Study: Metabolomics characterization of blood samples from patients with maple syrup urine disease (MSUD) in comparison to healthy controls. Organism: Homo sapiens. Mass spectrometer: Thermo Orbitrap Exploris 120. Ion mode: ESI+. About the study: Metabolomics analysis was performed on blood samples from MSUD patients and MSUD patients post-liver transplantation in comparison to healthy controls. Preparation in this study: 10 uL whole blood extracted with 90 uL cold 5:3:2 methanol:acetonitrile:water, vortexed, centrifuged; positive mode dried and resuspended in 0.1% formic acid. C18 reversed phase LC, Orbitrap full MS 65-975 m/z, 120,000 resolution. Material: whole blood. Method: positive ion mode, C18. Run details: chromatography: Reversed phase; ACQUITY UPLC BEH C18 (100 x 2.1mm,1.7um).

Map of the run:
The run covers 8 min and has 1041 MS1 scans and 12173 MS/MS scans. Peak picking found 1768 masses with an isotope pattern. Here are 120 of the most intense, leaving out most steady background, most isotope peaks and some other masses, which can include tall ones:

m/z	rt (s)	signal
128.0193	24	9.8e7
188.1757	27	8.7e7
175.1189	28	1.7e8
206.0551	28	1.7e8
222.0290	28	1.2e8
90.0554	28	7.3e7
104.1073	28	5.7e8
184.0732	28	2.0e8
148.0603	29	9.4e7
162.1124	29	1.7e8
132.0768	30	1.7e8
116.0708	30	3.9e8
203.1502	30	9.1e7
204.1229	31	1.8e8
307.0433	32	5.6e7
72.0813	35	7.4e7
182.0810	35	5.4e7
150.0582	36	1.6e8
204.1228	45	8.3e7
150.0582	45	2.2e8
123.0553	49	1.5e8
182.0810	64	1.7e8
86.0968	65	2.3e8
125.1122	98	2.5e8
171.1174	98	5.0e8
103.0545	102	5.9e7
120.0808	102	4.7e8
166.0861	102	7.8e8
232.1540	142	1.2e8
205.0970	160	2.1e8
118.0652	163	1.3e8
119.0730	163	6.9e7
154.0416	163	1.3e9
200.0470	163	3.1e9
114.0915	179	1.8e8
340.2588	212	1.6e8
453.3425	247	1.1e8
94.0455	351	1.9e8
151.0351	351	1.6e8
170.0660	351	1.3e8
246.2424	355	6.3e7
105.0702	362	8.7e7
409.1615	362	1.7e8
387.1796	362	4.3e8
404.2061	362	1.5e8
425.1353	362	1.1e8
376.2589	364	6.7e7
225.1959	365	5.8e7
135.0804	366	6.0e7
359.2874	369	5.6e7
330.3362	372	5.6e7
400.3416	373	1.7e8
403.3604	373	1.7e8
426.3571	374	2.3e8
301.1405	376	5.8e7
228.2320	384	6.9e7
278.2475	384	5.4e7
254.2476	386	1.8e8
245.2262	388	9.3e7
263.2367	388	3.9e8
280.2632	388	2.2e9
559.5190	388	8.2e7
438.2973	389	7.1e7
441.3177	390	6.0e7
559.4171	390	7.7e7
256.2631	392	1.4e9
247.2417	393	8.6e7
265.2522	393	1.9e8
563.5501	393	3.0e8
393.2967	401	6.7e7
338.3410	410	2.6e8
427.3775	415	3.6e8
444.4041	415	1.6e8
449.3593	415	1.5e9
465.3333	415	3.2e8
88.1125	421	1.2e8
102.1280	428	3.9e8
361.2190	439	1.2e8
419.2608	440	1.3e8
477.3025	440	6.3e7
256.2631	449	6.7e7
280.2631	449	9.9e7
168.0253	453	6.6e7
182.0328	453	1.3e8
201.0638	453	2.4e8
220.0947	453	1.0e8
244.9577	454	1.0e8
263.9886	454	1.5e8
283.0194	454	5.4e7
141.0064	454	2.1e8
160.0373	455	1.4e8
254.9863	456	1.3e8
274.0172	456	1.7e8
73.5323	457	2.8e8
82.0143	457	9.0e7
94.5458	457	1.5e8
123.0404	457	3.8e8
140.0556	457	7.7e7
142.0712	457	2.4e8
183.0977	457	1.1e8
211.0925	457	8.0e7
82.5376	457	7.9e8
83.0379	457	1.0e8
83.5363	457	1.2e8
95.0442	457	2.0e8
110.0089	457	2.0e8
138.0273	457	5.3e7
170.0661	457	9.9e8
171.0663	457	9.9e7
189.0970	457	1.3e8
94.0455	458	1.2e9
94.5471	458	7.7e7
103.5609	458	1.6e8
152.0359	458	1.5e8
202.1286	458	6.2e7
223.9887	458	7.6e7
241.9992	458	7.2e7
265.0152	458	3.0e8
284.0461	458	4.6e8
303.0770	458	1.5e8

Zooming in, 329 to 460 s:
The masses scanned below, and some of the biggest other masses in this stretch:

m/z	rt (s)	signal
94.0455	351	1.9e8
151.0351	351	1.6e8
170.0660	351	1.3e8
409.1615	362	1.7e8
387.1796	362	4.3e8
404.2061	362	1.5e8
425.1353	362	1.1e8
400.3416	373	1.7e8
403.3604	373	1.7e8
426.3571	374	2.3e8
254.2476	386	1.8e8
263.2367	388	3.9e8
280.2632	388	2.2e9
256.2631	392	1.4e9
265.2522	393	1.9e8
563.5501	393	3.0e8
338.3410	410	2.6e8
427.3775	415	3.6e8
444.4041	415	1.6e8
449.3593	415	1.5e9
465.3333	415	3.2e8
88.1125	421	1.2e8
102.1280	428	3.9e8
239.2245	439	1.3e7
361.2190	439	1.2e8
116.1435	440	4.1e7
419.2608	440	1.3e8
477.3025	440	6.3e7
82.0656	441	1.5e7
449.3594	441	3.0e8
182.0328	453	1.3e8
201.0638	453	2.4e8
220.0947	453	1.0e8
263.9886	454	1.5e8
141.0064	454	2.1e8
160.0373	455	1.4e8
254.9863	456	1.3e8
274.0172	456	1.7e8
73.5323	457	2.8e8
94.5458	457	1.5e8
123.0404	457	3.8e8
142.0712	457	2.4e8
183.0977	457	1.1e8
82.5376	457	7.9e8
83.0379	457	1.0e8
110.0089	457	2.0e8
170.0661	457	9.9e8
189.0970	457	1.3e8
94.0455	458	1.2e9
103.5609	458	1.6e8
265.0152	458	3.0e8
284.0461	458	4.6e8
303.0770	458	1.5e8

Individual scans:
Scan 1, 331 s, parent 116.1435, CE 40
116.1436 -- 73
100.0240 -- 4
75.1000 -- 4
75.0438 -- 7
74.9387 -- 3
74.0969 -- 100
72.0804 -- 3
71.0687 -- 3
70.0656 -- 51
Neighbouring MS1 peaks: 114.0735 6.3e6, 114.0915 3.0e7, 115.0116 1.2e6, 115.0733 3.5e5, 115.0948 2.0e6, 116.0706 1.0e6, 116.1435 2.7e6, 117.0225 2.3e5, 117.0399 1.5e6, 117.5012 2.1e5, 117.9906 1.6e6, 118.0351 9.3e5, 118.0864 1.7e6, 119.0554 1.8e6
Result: Ion C7H18N+, likely [M+H]+ of C7H17N; structure open.

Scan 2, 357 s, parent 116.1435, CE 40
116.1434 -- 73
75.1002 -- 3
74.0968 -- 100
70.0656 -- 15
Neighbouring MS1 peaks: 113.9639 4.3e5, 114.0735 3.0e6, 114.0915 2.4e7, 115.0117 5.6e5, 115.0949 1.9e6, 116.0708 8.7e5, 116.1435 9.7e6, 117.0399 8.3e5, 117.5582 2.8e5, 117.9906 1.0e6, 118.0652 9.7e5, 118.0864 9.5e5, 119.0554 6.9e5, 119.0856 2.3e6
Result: Ion C7H18N+, likely [M+H]+ of C7H17N; structure open. Likely class: Organonitrogen compounds.
Chance of each structure for C7H17N [M+H]+: Butylisopropylamine, CCCCNC(C)C: 17%; methanidyl(dipropyl)azanium, [CH2-][NH+](CCC)CCC: 3%; not listed: 80%

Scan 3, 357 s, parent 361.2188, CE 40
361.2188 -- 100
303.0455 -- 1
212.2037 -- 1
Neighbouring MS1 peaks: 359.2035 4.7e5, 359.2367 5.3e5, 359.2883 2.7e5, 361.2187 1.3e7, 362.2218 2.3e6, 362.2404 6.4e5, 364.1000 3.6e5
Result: The ion is C16H34NaO7+. Another ion of the same compound would help confirm this.

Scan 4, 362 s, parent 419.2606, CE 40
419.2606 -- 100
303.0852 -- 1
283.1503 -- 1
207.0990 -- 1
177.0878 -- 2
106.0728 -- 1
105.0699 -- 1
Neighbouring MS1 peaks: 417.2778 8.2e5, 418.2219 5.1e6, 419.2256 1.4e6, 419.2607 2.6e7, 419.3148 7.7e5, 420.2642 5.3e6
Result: The ion is C19H40NaO8+. Another ion of the same compound would help confirm this.

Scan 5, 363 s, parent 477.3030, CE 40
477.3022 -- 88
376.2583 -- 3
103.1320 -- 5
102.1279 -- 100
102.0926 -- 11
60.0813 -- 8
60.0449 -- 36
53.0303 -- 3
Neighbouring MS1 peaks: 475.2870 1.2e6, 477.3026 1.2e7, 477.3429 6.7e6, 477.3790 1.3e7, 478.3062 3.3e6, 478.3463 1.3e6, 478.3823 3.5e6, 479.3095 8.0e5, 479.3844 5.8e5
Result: The ion is C22H46NaO9+. Another ion of the same compound would help confirm this. Much of the strong signal is not assigned to this ion. The spectrum may be mixed.

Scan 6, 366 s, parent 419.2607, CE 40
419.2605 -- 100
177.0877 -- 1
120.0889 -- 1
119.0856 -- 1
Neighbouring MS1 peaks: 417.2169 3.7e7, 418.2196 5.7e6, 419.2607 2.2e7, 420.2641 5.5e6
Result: The ion is C19H40NaO8+. Another ion of the same compound would help confirm this.

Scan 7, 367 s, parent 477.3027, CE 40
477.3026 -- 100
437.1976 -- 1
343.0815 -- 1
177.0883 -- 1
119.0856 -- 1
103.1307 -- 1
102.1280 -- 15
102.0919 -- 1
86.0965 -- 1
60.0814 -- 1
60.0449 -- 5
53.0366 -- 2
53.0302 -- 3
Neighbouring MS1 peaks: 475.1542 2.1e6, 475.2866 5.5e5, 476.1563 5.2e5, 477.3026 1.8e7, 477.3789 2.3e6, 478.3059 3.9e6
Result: The ion is C22H46NaO9+. Another ion of the same compound would help confirm this.

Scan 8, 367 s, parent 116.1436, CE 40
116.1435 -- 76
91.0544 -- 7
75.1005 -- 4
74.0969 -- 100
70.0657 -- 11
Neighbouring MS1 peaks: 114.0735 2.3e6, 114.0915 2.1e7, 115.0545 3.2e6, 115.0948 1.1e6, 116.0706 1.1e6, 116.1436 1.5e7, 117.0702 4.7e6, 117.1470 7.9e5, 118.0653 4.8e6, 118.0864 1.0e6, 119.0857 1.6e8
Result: Ion C7H18N+, likely [M+H]+ of C7H17N; structure open.
Chance of each structure for C7H17N [M+H]+: Butylisopropylamine, CCCCNC(C)C: 17%; methanidyl(dipropyl)azanium, [CH2-][NH+](CCC)CCC: 3%; not listed: 80%

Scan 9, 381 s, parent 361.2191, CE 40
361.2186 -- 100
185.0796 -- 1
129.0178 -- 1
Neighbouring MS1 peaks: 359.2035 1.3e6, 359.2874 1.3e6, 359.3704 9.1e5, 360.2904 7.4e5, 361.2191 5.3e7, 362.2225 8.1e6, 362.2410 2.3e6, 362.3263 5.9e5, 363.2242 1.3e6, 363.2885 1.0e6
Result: Ion C16H34NaO7+, likely [M+Na]+ of C16H34O7; structure open. Another ion of the same compound would help confirm this.

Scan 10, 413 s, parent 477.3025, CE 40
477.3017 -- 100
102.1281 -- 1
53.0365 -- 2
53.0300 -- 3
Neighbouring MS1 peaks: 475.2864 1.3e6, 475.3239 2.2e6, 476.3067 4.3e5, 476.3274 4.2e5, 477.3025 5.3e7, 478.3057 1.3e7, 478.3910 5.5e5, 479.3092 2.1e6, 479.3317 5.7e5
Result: The ion is C22H46NaO9+. Another ion of the same compound would help confirm this.

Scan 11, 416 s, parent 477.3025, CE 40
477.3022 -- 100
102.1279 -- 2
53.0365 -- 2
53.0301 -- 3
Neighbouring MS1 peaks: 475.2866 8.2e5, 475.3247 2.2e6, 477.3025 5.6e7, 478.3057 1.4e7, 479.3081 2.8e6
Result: The ion is C22H46NaO9+. Another ion of the same compound would help confirm this.

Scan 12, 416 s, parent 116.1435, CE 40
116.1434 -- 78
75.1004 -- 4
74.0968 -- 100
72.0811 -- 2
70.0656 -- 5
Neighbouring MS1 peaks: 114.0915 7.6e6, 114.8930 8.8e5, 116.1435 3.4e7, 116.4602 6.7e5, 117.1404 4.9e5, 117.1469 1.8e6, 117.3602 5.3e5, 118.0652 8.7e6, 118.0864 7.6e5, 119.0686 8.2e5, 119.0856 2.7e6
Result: Ion C7H18N+, likely [M+H]+ of C7H17N; structure open. Likely class: Organonitrogen compounds.
Chance of each structure for C7H17N [M+H]+: Butylisopropylamine, CCCCNC(C)C: 17%; methanidyl(dipropyl)azanium, [CH2-][NH+](CCC)CCC: 3%; not listed: 80%

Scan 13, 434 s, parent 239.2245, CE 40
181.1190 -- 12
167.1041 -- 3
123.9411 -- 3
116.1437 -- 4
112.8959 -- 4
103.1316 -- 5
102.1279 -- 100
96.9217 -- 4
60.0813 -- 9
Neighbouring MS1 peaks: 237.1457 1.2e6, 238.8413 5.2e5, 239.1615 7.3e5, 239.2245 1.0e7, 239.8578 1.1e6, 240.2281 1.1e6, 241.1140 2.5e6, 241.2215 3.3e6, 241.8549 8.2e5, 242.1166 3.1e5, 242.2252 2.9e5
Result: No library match. No confident formula. Fragments with one fitting formula: 102.1279 C6H16N+, 60.0813 C3H10N+.

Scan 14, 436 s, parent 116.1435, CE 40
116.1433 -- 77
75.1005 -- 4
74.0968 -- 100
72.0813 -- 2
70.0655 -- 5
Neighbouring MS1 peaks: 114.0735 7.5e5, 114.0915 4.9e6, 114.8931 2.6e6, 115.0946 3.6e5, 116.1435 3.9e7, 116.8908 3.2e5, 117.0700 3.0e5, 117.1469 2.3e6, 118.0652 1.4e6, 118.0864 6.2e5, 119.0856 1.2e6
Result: Ion C7H18N+, likely [M+H]+ of C7H17N; structure open. Likely class: Organonitrogen compounds.
Chance of each structure for C7H17N [M+H]+: Butylisopropylamine, CCCCNC(C)C: 17%; methanidyl(dipropyl)azanium, [CH2-][NH+](CCC)CCC: 3%; not listed: 80%

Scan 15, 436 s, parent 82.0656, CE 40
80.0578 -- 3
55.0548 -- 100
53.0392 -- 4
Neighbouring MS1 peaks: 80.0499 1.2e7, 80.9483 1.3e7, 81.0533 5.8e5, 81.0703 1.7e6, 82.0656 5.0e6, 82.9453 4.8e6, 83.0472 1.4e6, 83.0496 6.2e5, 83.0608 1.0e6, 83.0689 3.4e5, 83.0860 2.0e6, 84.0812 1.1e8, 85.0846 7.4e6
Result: Peaks explained: 55.0548 C4H7+, 53.0392 C4H5+. Tentative composition C5H8N+.

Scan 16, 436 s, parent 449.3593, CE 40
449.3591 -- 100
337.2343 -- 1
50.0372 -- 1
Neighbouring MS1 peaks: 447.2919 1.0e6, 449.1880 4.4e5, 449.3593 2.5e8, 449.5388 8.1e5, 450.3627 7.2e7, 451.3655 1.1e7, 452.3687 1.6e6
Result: Ion C26H50NaO4+, likely [M+Na]+ of C26H50O4; structure open.
Chance of each structure for C26H50O4 [M+Na]+: bis (2ethylhexyl) sebacate, CCCCC(CC)COC(=O)CCCCCCCCC(=O)OCC(CC)CCCC: 16%; Dioctyl sebacate, CCCCCCCCOC(=O)CCCCCCCCC(=O)OCCCCCCCC: 12%; bis(6-methylheptyl) decanedioate, CC(C)CCCCCOC(=O)CCCCCCCCC(=O)OCCCCCC(C)C: 7%; not listed: 65%

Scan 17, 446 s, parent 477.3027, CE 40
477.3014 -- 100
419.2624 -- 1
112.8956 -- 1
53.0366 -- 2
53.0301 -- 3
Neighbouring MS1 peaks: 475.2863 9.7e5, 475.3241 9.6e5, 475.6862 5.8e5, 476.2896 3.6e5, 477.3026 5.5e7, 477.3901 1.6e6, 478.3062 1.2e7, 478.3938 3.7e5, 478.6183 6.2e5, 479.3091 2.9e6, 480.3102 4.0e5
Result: The ion is C22H46NaO9+. Another ion of the same compound would help confirm this.

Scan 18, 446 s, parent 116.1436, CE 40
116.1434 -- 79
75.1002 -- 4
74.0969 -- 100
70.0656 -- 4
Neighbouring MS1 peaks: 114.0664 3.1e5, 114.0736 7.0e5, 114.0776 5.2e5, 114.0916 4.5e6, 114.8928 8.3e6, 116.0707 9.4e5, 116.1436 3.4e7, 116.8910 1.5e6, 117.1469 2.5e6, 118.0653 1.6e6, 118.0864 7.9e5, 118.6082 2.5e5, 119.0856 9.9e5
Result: Ion C7H18N+, likely [M+H]+ of C7H17N; structure open.
Chance of each structure for C7H17N [M+H]+: Butylisopropylamine, CCCCNC(C)C: 17%; methanidyl(dipropyl)azanium, [CH2-][NH+](CCC)CCC: 3%; not listed: 80%

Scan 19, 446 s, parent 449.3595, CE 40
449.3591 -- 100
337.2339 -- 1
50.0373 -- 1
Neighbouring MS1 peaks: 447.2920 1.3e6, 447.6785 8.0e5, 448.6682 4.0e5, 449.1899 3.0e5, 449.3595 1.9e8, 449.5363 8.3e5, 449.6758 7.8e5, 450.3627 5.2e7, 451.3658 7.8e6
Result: Ion C26H50NaO4+, likely [M+Na]+ of C26H50O4; structure open.

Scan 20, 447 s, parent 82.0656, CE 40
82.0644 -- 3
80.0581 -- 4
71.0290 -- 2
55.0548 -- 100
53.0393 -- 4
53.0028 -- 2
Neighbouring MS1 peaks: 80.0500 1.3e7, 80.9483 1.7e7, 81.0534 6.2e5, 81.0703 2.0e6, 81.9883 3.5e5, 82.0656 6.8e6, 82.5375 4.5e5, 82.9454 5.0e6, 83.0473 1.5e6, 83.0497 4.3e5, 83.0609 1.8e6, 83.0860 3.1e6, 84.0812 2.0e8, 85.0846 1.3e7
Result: Tentative composition C5H8N+.

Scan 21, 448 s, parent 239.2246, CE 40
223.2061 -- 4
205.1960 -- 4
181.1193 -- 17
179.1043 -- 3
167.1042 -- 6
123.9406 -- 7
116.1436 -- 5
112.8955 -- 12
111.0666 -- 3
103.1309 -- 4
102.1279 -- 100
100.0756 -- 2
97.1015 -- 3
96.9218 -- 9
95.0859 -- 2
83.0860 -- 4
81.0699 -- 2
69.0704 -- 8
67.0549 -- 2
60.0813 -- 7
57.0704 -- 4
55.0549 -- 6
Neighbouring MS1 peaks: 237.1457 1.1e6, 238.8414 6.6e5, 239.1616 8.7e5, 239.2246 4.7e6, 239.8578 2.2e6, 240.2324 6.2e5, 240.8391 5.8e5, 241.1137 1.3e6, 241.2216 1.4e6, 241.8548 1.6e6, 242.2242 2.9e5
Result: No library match. No confident formula. Fragments with one fitting formula: 102.1279 C6H16N+, 60.0813 C3H10N+.

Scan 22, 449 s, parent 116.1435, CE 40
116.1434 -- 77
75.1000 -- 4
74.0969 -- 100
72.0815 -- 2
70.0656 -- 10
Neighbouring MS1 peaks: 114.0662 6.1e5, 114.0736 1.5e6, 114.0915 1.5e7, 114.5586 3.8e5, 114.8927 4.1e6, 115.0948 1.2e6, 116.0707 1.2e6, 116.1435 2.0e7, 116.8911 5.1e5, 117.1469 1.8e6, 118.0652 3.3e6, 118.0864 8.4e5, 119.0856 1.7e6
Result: Ion C7H18N+, likely [M+H]+ of C7H17N; structure open. Likely class: Organonitrogen compounds.
Chance of each structure for C7H17N [M+H]+: Butylisopropylamine, CCCCNC(C)C: 17%; methanidyl(dipropyl)azanium, [CH2-][NH+](CCC)CCC: 3%; not listed: 80%

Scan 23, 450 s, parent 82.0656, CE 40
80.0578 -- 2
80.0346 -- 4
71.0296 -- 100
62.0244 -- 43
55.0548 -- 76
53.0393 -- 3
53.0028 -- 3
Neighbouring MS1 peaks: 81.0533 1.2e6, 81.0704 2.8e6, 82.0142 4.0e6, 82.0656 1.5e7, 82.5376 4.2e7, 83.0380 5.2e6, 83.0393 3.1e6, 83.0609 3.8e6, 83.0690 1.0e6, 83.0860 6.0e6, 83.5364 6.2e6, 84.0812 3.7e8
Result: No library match. No confident formula. Losses from the precursor: HCN to 55.0548. Fragments with one fitting formula: 55.0548 C4H7+. The spectrum may be mixed.

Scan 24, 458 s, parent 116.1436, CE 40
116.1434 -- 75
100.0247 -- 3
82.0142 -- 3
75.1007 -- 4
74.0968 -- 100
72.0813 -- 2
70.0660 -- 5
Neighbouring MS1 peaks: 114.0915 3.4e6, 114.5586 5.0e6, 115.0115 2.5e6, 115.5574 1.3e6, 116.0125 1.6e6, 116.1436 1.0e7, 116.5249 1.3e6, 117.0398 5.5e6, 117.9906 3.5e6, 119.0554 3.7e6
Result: Ion C7H18N+, likely [M+H]+ of C7H17N; structure open.

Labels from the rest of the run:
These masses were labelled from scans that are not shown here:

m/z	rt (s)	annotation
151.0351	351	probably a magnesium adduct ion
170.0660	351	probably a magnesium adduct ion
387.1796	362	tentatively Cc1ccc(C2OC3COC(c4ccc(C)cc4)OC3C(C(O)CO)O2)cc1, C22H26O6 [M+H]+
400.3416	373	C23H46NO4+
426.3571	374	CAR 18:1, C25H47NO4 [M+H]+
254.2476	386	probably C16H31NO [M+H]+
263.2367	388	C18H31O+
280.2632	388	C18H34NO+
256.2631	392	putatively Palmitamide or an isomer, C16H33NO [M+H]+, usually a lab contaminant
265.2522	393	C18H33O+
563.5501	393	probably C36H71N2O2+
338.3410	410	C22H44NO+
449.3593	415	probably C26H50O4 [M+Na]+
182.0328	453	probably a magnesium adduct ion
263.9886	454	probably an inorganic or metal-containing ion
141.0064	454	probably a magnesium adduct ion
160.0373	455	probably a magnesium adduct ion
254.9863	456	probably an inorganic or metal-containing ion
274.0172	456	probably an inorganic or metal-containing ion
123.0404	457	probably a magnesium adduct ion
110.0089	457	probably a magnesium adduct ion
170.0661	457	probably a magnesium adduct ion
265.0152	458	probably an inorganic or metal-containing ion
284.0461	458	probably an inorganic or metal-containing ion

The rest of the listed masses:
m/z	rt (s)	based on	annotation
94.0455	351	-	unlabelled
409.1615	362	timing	probably [M+Na]+ of the molecule that gives 387.1796 (C22H26O6)
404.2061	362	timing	probably [M+NH4]+ of the molecule that gives 387.1796 (C22H26O6)
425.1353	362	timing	probably [M+K]+ of the molecule that gives 387.1796 (C22H26O6)
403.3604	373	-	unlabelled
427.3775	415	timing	probably [M+H]+ of the molecule that gives 449.3593 (C26H50O4)
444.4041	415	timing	probably [M+NH4]+ of the molecule that gives 449.3593 (C26H50O4)
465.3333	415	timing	probably [M+K]+ of the molecule that gives 449.3593 (C26H50O4)
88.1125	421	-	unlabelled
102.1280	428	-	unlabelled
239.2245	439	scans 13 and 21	unlabelled
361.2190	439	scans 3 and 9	probably C16H34O7 [M+Na]+
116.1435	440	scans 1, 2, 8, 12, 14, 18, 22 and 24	probably C7H17N [M+H]+
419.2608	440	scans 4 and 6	probably C19H40NaO8+
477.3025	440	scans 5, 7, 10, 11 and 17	probably C22H46NaO9+ (the spectrum may be mixed)
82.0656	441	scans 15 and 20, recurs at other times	tentatively C5H8N+ (perhaps background, or a peak's tail)
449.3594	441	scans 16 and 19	probably C26H50O4 [M+Na]+
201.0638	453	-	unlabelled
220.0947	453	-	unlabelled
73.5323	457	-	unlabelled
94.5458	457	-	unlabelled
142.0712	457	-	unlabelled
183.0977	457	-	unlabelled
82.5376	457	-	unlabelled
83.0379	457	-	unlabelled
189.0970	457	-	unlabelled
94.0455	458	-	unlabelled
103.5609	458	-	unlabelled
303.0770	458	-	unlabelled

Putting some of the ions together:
- At 362 s, 4 masses probably come from one molecule, tentatively Cc1ccc(C2OC3COC(c4ccc(C)cc4)OC3C(C(O)CO)O2)cc1 (C22H26O6): 387.1796 [M+H]+, 409.1615 [M+Na]+, 404.2061 [M+NH4]+ and 425.1353 [M+K]+.
- At 415 s, 4 masses probably come from one molecule, C26H50O4: 449.3593 [M+Na]+, 427.3775 [M+H]+, 444.4041 [M+NH4]+ and 465.3333 [M+K]+.